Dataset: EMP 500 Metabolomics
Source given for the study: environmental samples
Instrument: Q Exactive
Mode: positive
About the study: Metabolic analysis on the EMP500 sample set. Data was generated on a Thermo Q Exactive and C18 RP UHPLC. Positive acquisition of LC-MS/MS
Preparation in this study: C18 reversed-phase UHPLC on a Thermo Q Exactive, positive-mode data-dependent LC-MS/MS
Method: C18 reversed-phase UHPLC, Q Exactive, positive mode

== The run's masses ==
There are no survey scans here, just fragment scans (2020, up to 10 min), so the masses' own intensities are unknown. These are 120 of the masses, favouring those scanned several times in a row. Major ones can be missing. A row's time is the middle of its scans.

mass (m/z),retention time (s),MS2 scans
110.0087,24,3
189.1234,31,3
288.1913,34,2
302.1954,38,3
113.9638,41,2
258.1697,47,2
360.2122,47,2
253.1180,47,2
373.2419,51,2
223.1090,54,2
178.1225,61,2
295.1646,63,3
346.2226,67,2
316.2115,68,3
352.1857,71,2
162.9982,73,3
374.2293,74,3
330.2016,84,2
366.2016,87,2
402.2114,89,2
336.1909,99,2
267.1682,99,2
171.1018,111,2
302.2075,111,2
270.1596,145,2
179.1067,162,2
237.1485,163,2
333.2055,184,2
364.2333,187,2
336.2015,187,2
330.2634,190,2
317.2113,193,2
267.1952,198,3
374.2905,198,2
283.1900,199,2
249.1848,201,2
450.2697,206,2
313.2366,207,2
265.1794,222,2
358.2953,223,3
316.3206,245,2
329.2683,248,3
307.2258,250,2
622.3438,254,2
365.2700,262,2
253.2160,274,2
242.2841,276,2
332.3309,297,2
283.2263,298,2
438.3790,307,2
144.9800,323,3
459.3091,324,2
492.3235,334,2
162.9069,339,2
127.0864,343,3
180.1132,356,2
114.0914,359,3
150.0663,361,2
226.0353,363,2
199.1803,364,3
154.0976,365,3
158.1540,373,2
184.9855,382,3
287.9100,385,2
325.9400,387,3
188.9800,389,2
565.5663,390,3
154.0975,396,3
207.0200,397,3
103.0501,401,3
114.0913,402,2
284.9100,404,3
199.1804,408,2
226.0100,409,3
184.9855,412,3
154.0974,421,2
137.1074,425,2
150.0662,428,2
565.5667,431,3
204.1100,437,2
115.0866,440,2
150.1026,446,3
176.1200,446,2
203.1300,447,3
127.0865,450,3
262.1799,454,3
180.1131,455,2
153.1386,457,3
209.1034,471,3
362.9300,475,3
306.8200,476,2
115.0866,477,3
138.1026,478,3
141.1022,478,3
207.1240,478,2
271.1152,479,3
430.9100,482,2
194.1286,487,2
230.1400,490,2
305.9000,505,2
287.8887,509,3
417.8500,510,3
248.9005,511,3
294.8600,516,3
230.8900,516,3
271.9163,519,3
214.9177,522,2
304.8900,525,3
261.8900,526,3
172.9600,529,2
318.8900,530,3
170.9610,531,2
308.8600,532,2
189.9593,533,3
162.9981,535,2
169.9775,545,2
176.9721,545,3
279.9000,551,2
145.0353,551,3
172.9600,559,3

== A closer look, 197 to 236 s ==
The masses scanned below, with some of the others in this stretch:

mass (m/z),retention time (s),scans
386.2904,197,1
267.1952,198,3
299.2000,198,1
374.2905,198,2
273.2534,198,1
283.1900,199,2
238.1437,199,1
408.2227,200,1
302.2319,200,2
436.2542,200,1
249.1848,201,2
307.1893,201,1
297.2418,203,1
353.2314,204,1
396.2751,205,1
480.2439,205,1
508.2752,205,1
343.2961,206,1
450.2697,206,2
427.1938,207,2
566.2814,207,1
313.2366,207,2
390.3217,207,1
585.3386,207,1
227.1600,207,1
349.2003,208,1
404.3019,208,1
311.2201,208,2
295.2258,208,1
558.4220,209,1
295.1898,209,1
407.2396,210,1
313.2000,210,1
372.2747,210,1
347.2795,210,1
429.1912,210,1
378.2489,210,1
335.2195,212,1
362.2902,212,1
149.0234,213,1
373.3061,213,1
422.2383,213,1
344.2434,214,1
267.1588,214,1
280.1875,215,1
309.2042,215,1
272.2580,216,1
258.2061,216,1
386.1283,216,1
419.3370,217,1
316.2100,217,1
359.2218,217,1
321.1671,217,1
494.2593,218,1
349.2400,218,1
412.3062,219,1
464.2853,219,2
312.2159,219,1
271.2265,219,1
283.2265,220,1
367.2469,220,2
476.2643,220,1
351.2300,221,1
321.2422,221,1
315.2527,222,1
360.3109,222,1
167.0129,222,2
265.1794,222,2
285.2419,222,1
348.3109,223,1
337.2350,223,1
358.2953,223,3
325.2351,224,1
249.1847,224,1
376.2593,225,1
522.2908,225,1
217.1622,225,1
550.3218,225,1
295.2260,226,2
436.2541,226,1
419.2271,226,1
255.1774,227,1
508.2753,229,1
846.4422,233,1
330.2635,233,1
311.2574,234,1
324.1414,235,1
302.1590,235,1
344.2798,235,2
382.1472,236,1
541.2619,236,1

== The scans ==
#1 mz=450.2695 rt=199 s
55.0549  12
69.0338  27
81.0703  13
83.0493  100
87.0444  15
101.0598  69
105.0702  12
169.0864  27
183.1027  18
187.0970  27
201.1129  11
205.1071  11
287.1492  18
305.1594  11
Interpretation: Likely formula C21H36O9 ([M+NH4]+, ion C21H40NO9+).
Annotated peaks: 305.1594 C14H25O7+; 287.1492 C14H23O6+; 205.1071 C9H17O5+; 201.1129 C10H17O4+; 187.0970 C9H15O4+; 183.1027 C10H15O3+; 169.0864 C9H13O3+; 105.0702 C8H9+; 101.0598 C5H9O2+; 87.0444 C4H7O2+; 83.0493 C5H7O+; 81.0703 C6H9+; 69.0338 C4H5O+; 55.0549 C4H7+

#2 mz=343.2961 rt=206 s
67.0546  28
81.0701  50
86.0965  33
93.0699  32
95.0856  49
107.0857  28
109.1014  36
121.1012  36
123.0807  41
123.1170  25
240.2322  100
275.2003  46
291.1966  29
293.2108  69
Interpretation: The ion is C19H39N2O3+. A better scan would help confirm this.
Annotated peaks: 240.2322 C15H30NO+; 123.1170 C9H15+; 123.0807 C8H11O+; 121.1012 C9H13+; 109.1014 C8H13+; 107.0857 C8H11+; 95.0856 C7H11+; 93.0699 C7H9+; 86.0965 C5H12N+; 81.0701 C6H9+; 67.0546 C5H7+

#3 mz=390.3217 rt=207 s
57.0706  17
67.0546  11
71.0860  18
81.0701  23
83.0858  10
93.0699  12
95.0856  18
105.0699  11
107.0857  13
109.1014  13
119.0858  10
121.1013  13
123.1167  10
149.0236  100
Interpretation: Likely formula C21H40O5 ([M+NH4]+, ion C21H44NO5+). A better scan would help confirm this.
Annotated peaks: 123.1167 C9H15+; 121.1013 C9H13+; 119.0858 C9H11+; 109.1014 C8H13+; 107.0857 C8H11+; 105.0699 C8H9+; 95.0856 C7H11+; 93.0699 C7H9+; 83.0858 C6H11+; 81.0701 C6H9+; 71.0860 C5H11+; 67.0546 C5H7+; 57.0706 C4H9+

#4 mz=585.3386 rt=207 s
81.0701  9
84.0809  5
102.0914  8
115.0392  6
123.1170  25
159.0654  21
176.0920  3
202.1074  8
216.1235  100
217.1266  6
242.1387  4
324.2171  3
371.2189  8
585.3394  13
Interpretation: Best ion formula, uncertain: C29H49N2O10+.
Annotated peaks: 585.3394 precursor; 371.2189 C18H31N2O6+; 242.1387 C12H20NO4+; 216.1235 C10H18NO4+; 202.1074 C9H16NO4+; 159.0654 C7H11O4+; 123.1170 C9H15+; 115.0392 C5H7O3+; 102.0914 C5H12NO+; 84.0809 C5H10N+; 81.0701 C6H9+

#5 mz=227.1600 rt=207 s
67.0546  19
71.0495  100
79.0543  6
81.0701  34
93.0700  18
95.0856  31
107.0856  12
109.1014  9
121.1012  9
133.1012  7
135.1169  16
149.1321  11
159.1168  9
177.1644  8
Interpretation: Low-mass fragments fit 67.0546 C5H7+.

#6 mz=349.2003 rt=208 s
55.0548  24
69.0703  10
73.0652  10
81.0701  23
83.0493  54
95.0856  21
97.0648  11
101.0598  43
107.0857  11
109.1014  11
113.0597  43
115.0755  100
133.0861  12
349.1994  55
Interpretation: Likely formula C20H28O5 ([M+H]+, ion C20H29O5+). A better scan would help confirm this.
Annotated peaks: 349.1994 precursor; 115.0755 C6H11O2+; 113.0597 C6H9O2+; 109.1014 C8H13+; 107.0857 C8H11+; 101.0598 C5H9O2+; 97.0648 C6H9O+; 95.0856 C7H11+; 83.0493 C5H7O+; 81.0701 C6H9+; 73.0652 C4H9O+; 69.0703 C5H9+; 55.0548 C4H7+

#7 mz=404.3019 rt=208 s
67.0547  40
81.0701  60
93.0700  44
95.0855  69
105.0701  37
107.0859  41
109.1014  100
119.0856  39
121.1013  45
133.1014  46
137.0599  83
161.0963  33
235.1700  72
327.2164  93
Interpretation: Likely formula C21H38O6 ([M+NH4]+, ion C21H42NO6+). A better scan would help confirm this.
Annotated peaks: 327.2164 C18H31O5+; 161.0963 C11H13O+; 137.0599 C8H9O2+; 133.1014 C10H13+; 121.1013 C9H13+; 119.0856 C9H11+; 109.1014 C8H13+; 107.0859 C8H11+; 105.0701 C8H9+; 95.0855 C7H11+; 93.0700 C7H9+; 81.0701 C6H9+; 67.0547 C5H7+

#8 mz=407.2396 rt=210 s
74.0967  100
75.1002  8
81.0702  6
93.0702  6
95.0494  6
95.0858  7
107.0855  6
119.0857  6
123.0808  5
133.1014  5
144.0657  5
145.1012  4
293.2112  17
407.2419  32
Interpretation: Best ion formula, uncertain: C23H35O6+. A better scan would help confirm this. Some main peaks are unassigned, so the spectrum may be mixed.

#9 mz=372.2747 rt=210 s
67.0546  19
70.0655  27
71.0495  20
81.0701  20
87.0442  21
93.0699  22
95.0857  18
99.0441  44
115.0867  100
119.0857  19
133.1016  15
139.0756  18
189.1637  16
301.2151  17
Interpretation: The ion is C20H38NO5+.
Annotated peaks: 301.2151 C20H29O2+; 189.1637 C14H21+; 139.0756 C8H11O2+; 133.1016 C10H13+; 119.0857 C9H11+; 99.0441 C5H7O2+; 95.0857 C7H11+; 93.0699 C7H9+; 87.0442 C4H7O2+; 81.0701 C6H9+; 71.0495 C4H7O+; 67.0546 C5H7+

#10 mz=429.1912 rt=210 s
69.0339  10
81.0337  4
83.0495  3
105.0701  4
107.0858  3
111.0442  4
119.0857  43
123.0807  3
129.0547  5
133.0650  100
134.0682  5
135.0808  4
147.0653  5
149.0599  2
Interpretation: Best ion formula, uncertain: C24H29O7+.
Annotated peaks: 147.0653 C6H11O4+; 133.0650 C9H9O+; 129.0547 C6H9O3+; 119.0857 C9H11+; 111.0442 C6H7O2+; 105.0701 C8H9+; 69.0339 C4H5O+

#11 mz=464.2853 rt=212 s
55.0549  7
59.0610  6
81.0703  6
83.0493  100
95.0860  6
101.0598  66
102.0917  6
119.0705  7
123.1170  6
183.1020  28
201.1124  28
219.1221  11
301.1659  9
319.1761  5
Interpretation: Likely formula C22H38O9 ([M+NH4]+, ion C22H42NO9+).
Annotated peaks: 319.1761 C15H27O7+; 301.1659 C15H25O6+; 219.1221 C10H19O5+; 201.1124 C10H17O4+; 183.1020 C10H15O3+; 123.1170 C9H15+; 119.0705 C5H11O3+; 101.0598 C5H9O2+; 95.0860 C7H11+; 83.0493 C5H7O+; 81.0703 C6H9+; 55.0549 C4H7+

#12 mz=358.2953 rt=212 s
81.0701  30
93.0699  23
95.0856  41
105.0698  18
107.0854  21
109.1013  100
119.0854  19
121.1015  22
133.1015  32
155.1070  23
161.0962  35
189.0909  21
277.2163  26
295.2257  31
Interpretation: Best ion formula, uncertain: C20H40NO4+.
Annotated peaks: 295.2257 C18H31O3+; 277.2163 C18H29O2+; 161.0962 C11H13O+; 155.1070 C9H15O2+; 133.1015 C10H13+; 121.1015 C9H13+; 119.0854 C9H11+; 109.1013 C8H13+; 107.0854 C8H11+; 105.0698 C8H9+; 95.0856 C7H11+; 93.0699 C7H9+; 81.0701 C6H9+

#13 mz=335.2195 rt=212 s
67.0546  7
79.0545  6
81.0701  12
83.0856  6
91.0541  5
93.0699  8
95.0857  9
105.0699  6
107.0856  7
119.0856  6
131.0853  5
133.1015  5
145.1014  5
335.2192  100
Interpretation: Best ion formula, uncertain: C18H32NaO4+.
Annotated peaks: 335.2192 precursor; 145.1014 C11H13+; 133.1015 C10H13+; 131.0853 C10H11+; 119.0856 C9H11+; 107.0856 C8H11+; 105.0699 C8H9+; 95.0857 C7H11+; 93.0699 C7H9+; 91.0541 C7H7+; 83.0856 C6H11+; 81.0701 C6H9+; 79.0545 C6H7+; 67.0546 C5H7+

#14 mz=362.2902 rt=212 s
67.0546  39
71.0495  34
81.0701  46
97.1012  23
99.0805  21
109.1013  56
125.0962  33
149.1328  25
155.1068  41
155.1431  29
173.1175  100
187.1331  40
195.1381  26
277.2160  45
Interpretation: Likely formula C19H36O5 ([M+NH4]+, ion C19H40NO5+). Class: Fatty Acyls.
Annotated peaks: 277.2160 C18H29O2+; 195.1381 C12H19O2+; 187.1331 C10H19O3+; 173.1175 C9H17O3+; 155.1431 C10H19O+; 155.1068 C9H15O2+; 149.1328 C11H17+; 125.0962 C8H13O+; 109.1013 C8H13+; 99.0805 C6H11O+; 97.1012 C7H13+; 81.0701 C6H9+; 71.0495 C4H7O+; 67.0546 C5H7+

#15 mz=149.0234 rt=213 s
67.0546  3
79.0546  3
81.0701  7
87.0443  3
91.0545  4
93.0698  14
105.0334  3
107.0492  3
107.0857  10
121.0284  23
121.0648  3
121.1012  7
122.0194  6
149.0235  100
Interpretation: The ion is C8H5O3+.

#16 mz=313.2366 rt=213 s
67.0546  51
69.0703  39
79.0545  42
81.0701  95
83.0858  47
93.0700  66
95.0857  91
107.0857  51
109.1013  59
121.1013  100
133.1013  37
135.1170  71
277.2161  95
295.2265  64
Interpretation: Tentatively the lipid FA 18:1;O3 (C18H34O5, [M+H-H2O]+).
Annotated peaks: 295.2265 C18H31O3+ loss of H2O; 277.2161 C18H29O2+ loss of 2 H2O; 135.1170 C10H15+; 133.1013 C10H13+; 121.1013 C9H13+; 109.1013 C8H13+; 107.0857 C8H11+; 95.0857 C7H11+; 93.0700 C7H9+; 83.0858 C6H11+; 81.0701 C6H9+; 79.0545 C6H7+; 69.0703 C5H9+; 67.0546 C5H7+

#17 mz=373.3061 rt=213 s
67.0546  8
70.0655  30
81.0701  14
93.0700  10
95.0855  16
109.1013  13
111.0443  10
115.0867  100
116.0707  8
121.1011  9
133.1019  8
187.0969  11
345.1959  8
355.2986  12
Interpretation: Likely formula C20H40N2O4 ([M+H]+, ion C20H41N2O4+). Class: Carboxylic acids and derivatives.
Annotated peaks: 187.0969 C9H15O4+; 133.1019 C10H13+; 121.1011 C9H13+; 116.0707 C5H10NO2+; 115.0867 C5H11N2O+; 111.0443 C6H7O2+; 109.1013 C8H13+; 95.0855 C7H11+; 93.0700 C7H9+; 81.0701 C6H9+; 70.0655 C4H8N+; 67.0546 C5H7+

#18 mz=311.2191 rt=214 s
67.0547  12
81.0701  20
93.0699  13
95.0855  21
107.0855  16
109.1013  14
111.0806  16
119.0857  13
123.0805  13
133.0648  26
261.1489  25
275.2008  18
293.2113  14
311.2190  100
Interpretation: Likely formula C16H32O4 ([M+Na]+, ion C16H32NaO4+). Another ion of the same compound would help confirm this.
Annotated peaks: 311.2190 precursor; 123.0805 C8H11O+; 119.0857 C9H11+; 111.0806 C7H11O+; 109.1013 C8H13+; 107.0855 C8H11+; 95.0855 C7H11+; 93.0699 C7H9+; 81.0701 C6H9+; 67.0547 C5H7+

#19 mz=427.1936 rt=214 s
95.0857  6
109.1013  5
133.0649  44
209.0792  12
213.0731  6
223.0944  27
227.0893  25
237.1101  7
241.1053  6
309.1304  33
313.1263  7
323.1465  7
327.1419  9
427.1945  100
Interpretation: Likely formula C19H32O9 ([M+Na]+, ion C19H32NaO9+). A better scan would help confirm this.
Annotated peaks: 427.1945 precursor; 327.1419 C14H24NaO7+; 323.1465 C15H24NaO6+; 313.1263 C13H22NaO7+; 309.1304 C14H22NaO6+; 241.1053 C10H18NaO5+; 237.1101 C11H18NaO4+; 227.0893 C9H16NaO5+; 223.0944 C10H16NaO4+; 213.0731 C8H14NaO5+; 209.0792 C9H14NaO4+; 133.0649 C9H9O+; 109.1013 C8H13+; 95.0857 C7H11+

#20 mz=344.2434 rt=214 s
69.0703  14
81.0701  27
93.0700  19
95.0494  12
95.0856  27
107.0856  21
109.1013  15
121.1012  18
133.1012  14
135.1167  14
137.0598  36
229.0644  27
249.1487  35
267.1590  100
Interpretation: Likely formula C18H30O5 ([M+NH4]+, ion C18H34NO5+).
Annotated peaks: 267.1590 C15H23O4+; 249.1487 C15H21O3+; 137.0598 C8H9O2+; 135.1167 C10H15+; 133.1012 C10H13+; 121.1012 C9H13+; 109.1013 C8H13+; 107.0856 C8H11+; 95.0856 C7H11+; 95.0494 C6H7O+; 93.0700 C7H9+; 81.0701 C6H9+; 69.0703 C5H9+

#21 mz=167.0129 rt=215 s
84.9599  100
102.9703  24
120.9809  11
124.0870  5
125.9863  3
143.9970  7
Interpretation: Likely inorganic or metal-containing ion.

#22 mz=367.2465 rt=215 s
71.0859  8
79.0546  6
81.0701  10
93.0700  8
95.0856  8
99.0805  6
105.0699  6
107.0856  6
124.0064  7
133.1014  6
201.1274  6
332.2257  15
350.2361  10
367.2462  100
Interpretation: The ion is C19H36NaO5+. Class: Fatty Acyls. Another ion of the same compound would help confirm this.
Annotated peaks: 367.2462 precursor; 201.1274 C14H17O+; 133.1014 C10H13+; 107.0856 C8H11+; 105.0699 C8H9+; 99.0805 C6H11O+; 95.0856 C7H11+; 93.0700 C7H9+; 81.0701 C6H9+; 79.0546 C6H7+; 71.0859 C5H11+

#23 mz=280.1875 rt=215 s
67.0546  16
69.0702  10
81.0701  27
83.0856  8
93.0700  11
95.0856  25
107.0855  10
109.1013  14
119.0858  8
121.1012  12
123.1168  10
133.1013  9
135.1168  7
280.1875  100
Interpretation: Low-mass fragments fit 123.1168 C9H15+, 109.1013 C8H13+, 95.0856 C7H11+, 83.0856 C6H11+, 81.0701 C6H9+, 69.0702 C5H9+, 67.0546 C5H7+.

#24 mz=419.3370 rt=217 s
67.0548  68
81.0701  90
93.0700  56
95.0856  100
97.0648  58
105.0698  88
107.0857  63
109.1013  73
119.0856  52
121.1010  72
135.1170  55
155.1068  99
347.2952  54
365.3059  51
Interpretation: Precursor loses 3 H2O to 365.3059. Low-mass fragments fit 135.1170 C10H15+, 121.1010 C9H13+, 119.0856 C9H11+, 109.1013 C8H13+, 107.0857 C8H11+, 105.0698 C8H9+, 95.0856 C7H11+, 93.0700 C7H9+, 81.0701 C6H9+, 67.0548 C5H7+.

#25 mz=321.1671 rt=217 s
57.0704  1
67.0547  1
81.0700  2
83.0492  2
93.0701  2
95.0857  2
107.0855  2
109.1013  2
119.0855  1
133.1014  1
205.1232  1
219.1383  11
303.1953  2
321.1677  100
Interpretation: Best ion formula, uncertain: C16H26NaO5+.
Annotated peaks: 321.1677 precursor; 219.1383 C14H19O2+; 205.1232 C13H17O2+; 133.1014 C10H13+; 119.0855 C9H11+; 109.1013 C8H13+; 107.0855 C8H11+; 95.0857 C7H11+; 93.0701 C7H9+; 83.0492 C5H7O+; 81.0700 C6H9+; 67.0547 C5H7+; 57.0704 C4H9+

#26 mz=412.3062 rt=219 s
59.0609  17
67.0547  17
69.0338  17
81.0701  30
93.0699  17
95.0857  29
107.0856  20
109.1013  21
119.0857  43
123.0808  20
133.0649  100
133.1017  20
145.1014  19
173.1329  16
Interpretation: Best ion formula, uncertain: C23H42NO5+.
Annotated peaks: 173.1329 C13H17+; 145.1014 C11H13+; 133.1017 C10H13+; 133.0649 C9H9O+; 123.0808 C8H11O+; 119.0857 C9H11+; 109.1013 C8H13+; 107.0856 C8H11+; 95.0857 C7H11+; 93.0699 C7H9+; 81.0701 C6H9+; 69.0338 C4H5O+; 67.0547 C5H7+
Structure candidates for C23H38O5 [M+NH4]+, most likely first: Gemeprost, CCCCC(C)(C)C(O)C=CC1C(O)CC(=O)C1CCCCC=CC(=O)OC 0.27; something else 0.73

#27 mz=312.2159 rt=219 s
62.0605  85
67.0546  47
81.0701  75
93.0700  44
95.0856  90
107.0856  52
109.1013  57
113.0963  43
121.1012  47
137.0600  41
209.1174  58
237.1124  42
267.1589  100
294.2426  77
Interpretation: The ion is C17H30NO4+.
Annotated peaks: 267.1589 C15H23O4+ loss of C2H7N; 209.1174 C12H17O3+; 137.0600 C8H9O2+; 121.1012 C9H13+; 113.0963 C7H13O+; 109.1013 C8H13+; 107.0856 C8H11+; 95.0856 C7H11+; 93.0700 C7H9+; 81.0701 C6H9+; 67.0546 C5H7+

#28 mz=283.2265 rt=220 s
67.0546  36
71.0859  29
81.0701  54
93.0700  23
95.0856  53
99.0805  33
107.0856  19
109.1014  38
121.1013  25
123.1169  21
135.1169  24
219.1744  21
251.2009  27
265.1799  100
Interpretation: The ion is C17H31O3+.
Annotated peaks: 251.2009 C16H27O2+ loss of CH4O; 219.1744 C15H23O+; 135.1169 C10H15+; 123.1169 C9H15+; 121.1013 C9H13+; 109.1014 C8H13+; 107.0856 C8H11+; 99.0805 C6H11O+; 95.0856 C7H11+; 93.0700 C7H9+; 81.0701 C6H9+; 71.0859 C5H11+; 67.0546 C5H7+

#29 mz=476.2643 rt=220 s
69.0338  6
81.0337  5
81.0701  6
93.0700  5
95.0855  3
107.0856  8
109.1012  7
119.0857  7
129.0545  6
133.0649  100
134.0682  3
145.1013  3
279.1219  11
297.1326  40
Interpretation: The ion is C26H38NO7+. A better scan would help confirm this.
Annotated peaks: 297.1326 C15H21O6+; 279.1219 C15H19O5+; 133.0649 C9H9O+; 129.0545 C6H9O3+; 119.0857 C9H11+; 109.1012 C8H13+; 107.0856 C8H11+; 93.0700 C7H9+; 81.0701 C6H9+; 81.0337 C5H5O+; 69.0338 C4H5O+

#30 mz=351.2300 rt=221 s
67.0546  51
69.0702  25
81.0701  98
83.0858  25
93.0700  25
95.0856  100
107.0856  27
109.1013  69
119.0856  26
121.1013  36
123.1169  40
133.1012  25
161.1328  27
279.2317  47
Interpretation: Low-mass fragments fit 161.1328 C12H17+, 133.1012 C10H13+, 123.1169 C9H15+, 121.1013 C9H13+, 119.0856 C9H11+, 109.1013 C8H13+, 107.0856 C8H11+, 95.0856 C7H11+, 93.0700 C7H9+, 83.0858 C6H11+, 81.0701 C6H9+, 69.0702 C5H9+, 67.0546 C5H7+. Candidate ion formulas, none certain: C24H31O2+ 0.37.

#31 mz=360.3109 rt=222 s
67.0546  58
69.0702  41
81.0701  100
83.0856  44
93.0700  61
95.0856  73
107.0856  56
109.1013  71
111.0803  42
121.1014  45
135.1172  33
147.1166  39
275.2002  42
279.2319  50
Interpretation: Likely formula C20H38O4 ([M+NH4]+, ion C20H42NO4+).
Annotated peaks: 279.2319 C18H31O2+; 147.1166 C11H15+; 135.1172 C10H15+; 121.1014 C9H13+; 111.0803 C7H11O+; 109.1013 C8H13+; 107.0856 C8H11+; 95.0856 C7H11+; 93.0700 C7H9+; 83.0856 C6H11+; 81.0701 C6H9+; 69.0702 C5H9+; 67.0546 C5H7+

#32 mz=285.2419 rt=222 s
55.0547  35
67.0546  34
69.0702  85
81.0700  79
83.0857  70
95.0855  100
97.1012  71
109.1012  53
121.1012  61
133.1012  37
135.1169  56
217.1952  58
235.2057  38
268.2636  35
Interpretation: The ion is C17H33O3+. Class: Fatty Acyls.
Annotated peaks: 235.2057 C16H27O+; 217.1952 C16H25+; 135.1169 C10H15+; 133.1012 C10H13+; 121.1012 C9H13+; 109.1012 C8H13+; 97.1012 C7H13+; 95.0855 C7H11+; 83.0857 C6H11+; 81.0700 C6H9+; 69.0702 C5H9+; 67.0546 C5H7+; 55.0547 C4H7+

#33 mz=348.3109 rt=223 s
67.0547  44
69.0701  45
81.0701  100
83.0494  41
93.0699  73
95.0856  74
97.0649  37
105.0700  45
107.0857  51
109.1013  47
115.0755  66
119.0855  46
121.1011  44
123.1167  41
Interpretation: The ion is C19H42NO4+. A better scan would help confirm this.
Annotated peaks: 123.1167 C9H15+; 121.1011 C9H13+; 119.0855 C9H11+; 115.0755 C6H11O2+; 109.1013 C8H13+; 107.0857 C8H11+; 105.0700 C8H9+; 97.0649 C6H9O+; 95.0856 C7H11+; 93.0699 C7H9+; 83.0494 C5H7O+; 81.0701 C6H9+; 69.0701 C5H9+; 67.0547 C5H7+

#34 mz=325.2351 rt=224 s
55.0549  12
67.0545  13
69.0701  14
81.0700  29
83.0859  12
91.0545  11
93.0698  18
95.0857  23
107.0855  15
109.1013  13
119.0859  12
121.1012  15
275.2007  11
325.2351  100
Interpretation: Likely formula C17H34O4 ([M+Na]+, ion C17H34NaO4+). Another ion of the same compound would help confirm this.
Annotated peaks: 325.2351 precursor; 121.1012 C9H13+; 119.0859 C9H11+; 109.1013 C8H13+; 107.0855 C8H11+; 95.0857 C7H11+; 93.0698 C7H9+; 91.0545 C7H7+; 83.0859 C6H11+; 81.0700 C6H9+; 69.0701 C5H9+; 67.0545 C5H7+; 55.0549 C4H7+

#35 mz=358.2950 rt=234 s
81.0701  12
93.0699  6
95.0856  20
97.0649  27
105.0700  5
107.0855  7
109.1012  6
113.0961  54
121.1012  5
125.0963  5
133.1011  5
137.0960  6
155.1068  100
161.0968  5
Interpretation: Best ion formula, uncertain: C20H40NO4+.
Annotated peaks: 161.0968 C11H13O+; 155.1068 C9H15O2+; 137.0960 C9H13O+; 133.1011 C10H13+; 125.0963 C8H13O+; 121.1012 C9H13+; 113.0961 C7H13O+; 109.1012 C8H13+; 107.0855 C8H11+; 105.0700 C8H9+; 97.0649 C6H9O+; 95.0856 C7H11+; 93.0699 C7H9+; 81.0701 C6H9+

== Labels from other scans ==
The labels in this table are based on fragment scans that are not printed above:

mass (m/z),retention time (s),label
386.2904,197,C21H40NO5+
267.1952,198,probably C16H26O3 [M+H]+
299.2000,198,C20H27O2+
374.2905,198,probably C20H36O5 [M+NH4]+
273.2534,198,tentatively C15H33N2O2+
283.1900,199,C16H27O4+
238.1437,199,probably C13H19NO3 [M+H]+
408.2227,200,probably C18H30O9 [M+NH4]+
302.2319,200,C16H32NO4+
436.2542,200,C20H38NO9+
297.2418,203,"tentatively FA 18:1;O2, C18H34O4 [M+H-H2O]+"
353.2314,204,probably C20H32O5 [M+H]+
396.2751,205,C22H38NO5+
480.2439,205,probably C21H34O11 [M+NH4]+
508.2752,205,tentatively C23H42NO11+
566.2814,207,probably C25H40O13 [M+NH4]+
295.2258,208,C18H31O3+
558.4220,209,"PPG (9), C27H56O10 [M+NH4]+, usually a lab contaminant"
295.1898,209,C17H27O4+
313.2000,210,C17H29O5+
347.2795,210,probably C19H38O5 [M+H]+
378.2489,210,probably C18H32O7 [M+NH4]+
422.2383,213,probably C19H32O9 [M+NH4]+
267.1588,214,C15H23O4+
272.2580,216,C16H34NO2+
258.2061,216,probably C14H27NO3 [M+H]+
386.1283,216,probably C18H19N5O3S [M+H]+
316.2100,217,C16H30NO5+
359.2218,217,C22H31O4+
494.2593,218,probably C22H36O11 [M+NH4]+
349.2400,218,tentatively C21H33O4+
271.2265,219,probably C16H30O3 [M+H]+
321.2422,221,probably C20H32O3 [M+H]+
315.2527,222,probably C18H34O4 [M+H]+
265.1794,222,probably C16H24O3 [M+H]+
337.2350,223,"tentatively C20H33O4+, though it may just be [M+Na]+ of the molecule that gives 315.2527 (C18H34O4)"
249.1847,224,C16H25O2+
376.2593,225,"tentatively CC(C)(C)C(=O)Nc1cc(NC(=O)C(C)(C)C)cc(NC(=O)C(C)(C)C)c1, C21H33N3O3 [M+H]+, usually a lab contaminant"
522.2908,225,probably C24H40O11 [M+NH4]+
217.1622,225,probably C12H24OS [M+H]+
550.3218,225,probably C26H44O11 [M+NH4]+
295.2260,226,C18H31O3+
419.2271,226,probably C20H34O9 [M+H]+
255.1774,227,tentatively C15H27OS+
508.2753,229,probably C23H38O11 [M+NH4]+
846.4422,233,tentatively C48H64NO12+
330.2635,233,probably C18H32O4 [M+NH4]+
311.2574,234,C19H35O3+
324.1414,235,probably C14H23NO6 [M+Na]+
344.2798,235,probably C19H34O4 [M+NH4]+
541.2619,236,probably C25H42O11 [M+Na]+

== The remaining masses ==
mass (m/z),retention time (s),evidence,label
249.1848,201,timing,probably [M+H-H2O]+ of the molecule that gives 267.1952 (C16H26O3)
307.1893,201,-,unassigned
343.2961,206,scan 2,probably C19H39N2O3+
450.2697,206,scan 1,probably C21H36O9 [M+NH4]+
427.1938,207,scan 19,probably C19H32O9 [M+Na]+
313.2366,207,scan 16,"tentatively FA 18:1;O3, C18H34O5 [M+H-H2O]+"
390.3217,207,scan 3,probably C21H40O5 [M+NH4]+
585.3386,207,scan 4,tentatively C29H49N2O10+
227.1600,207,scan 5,unassigned
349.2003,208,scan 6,probably C20H28O5 [M+H]+
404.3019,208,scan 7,probably C21H38O6 [M+NH4]+
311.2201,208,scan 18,probably C16H32O4 [M+Na]+
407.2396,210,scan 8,tentatively C23H35O6+ (the spectrum may be mixed)
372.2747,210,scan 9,C20H38NO5+
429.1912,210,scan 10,tentatively C24H29O7+
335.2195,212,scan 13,tentatively C18H32NaO4+
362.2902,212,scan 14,probably C19H36O5 [M+NH4]+
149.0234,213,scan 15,probably C8H5O3+
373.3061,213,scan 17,probably C20H40N2O4 [M+H]+
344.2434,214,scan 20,probably C18H30O5 [M+NH4]+
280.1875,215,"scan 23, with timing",probably [M+Na]+ of the molecule that gives 258.2061 (C14H27NO3)
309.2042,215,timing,probably [M+H-H2O]+ of the molecule that gives 344.2434 (C18H30O5)
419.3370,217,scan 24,unassigned
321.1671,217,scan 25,tentatively C16H26NaO5+
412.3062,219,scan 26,tentatively C23H42NO5+
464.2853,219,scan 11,probably C22H38O9 [M+NH4]+
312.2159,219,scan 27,C17H30NO4+
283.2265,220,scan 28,C17H31O3+
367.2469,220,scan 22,probably C19H36NaO5+
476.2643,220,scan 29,probably C26H38NO7+
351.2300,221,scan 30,unassigned
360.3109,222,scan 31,probably C20H38O4 [M+NH4]+
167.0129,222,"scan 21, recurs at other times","probably an inorganic or metal-containing ion (perhaps background, or a peak's tail)"
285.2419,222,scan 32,C17H33O3+
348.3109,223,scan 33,probably C19H42NO4+
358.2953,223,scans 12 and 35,tentatively C20H40NO4+
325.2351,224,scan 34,probably C17H34O4 [M+Na]+
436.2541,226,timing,probably [M+NH4]+ of the molecule that gives 419.2271 (C20H34O9)
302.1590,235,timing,probably [M+H]+ of the molecule that gives 324.1414 (C14H23NO6)
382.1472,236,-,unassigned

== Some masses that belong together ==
- At 198 s, 2 masses probably come from one molecule, C16H26O3: 267.1952 [M+H]+ and 249.1848 [M+H-H2O]+.
- At 214 s, 2 masses probably come from one molecule, C18H30O5: 344.2434 [M+NH4]+ and 309.2042 [M+H-H2O]+.
- At 216 s, 2 masses probably come from one molecule, C14H27NO3: 258.2061 [M+H]+ and 280.1875 [M+Na]+.
- At 226 s, 2 masses probably come from one molecule, C20H34O9: 419.2271 [M+H]+ and 436.2541 [M+NH4]+.
- At 235 s, 2 masses probably come from one molecule, C14H23NO6: 324.1414 [M+Na]+ and 302.1590 [M+H]+.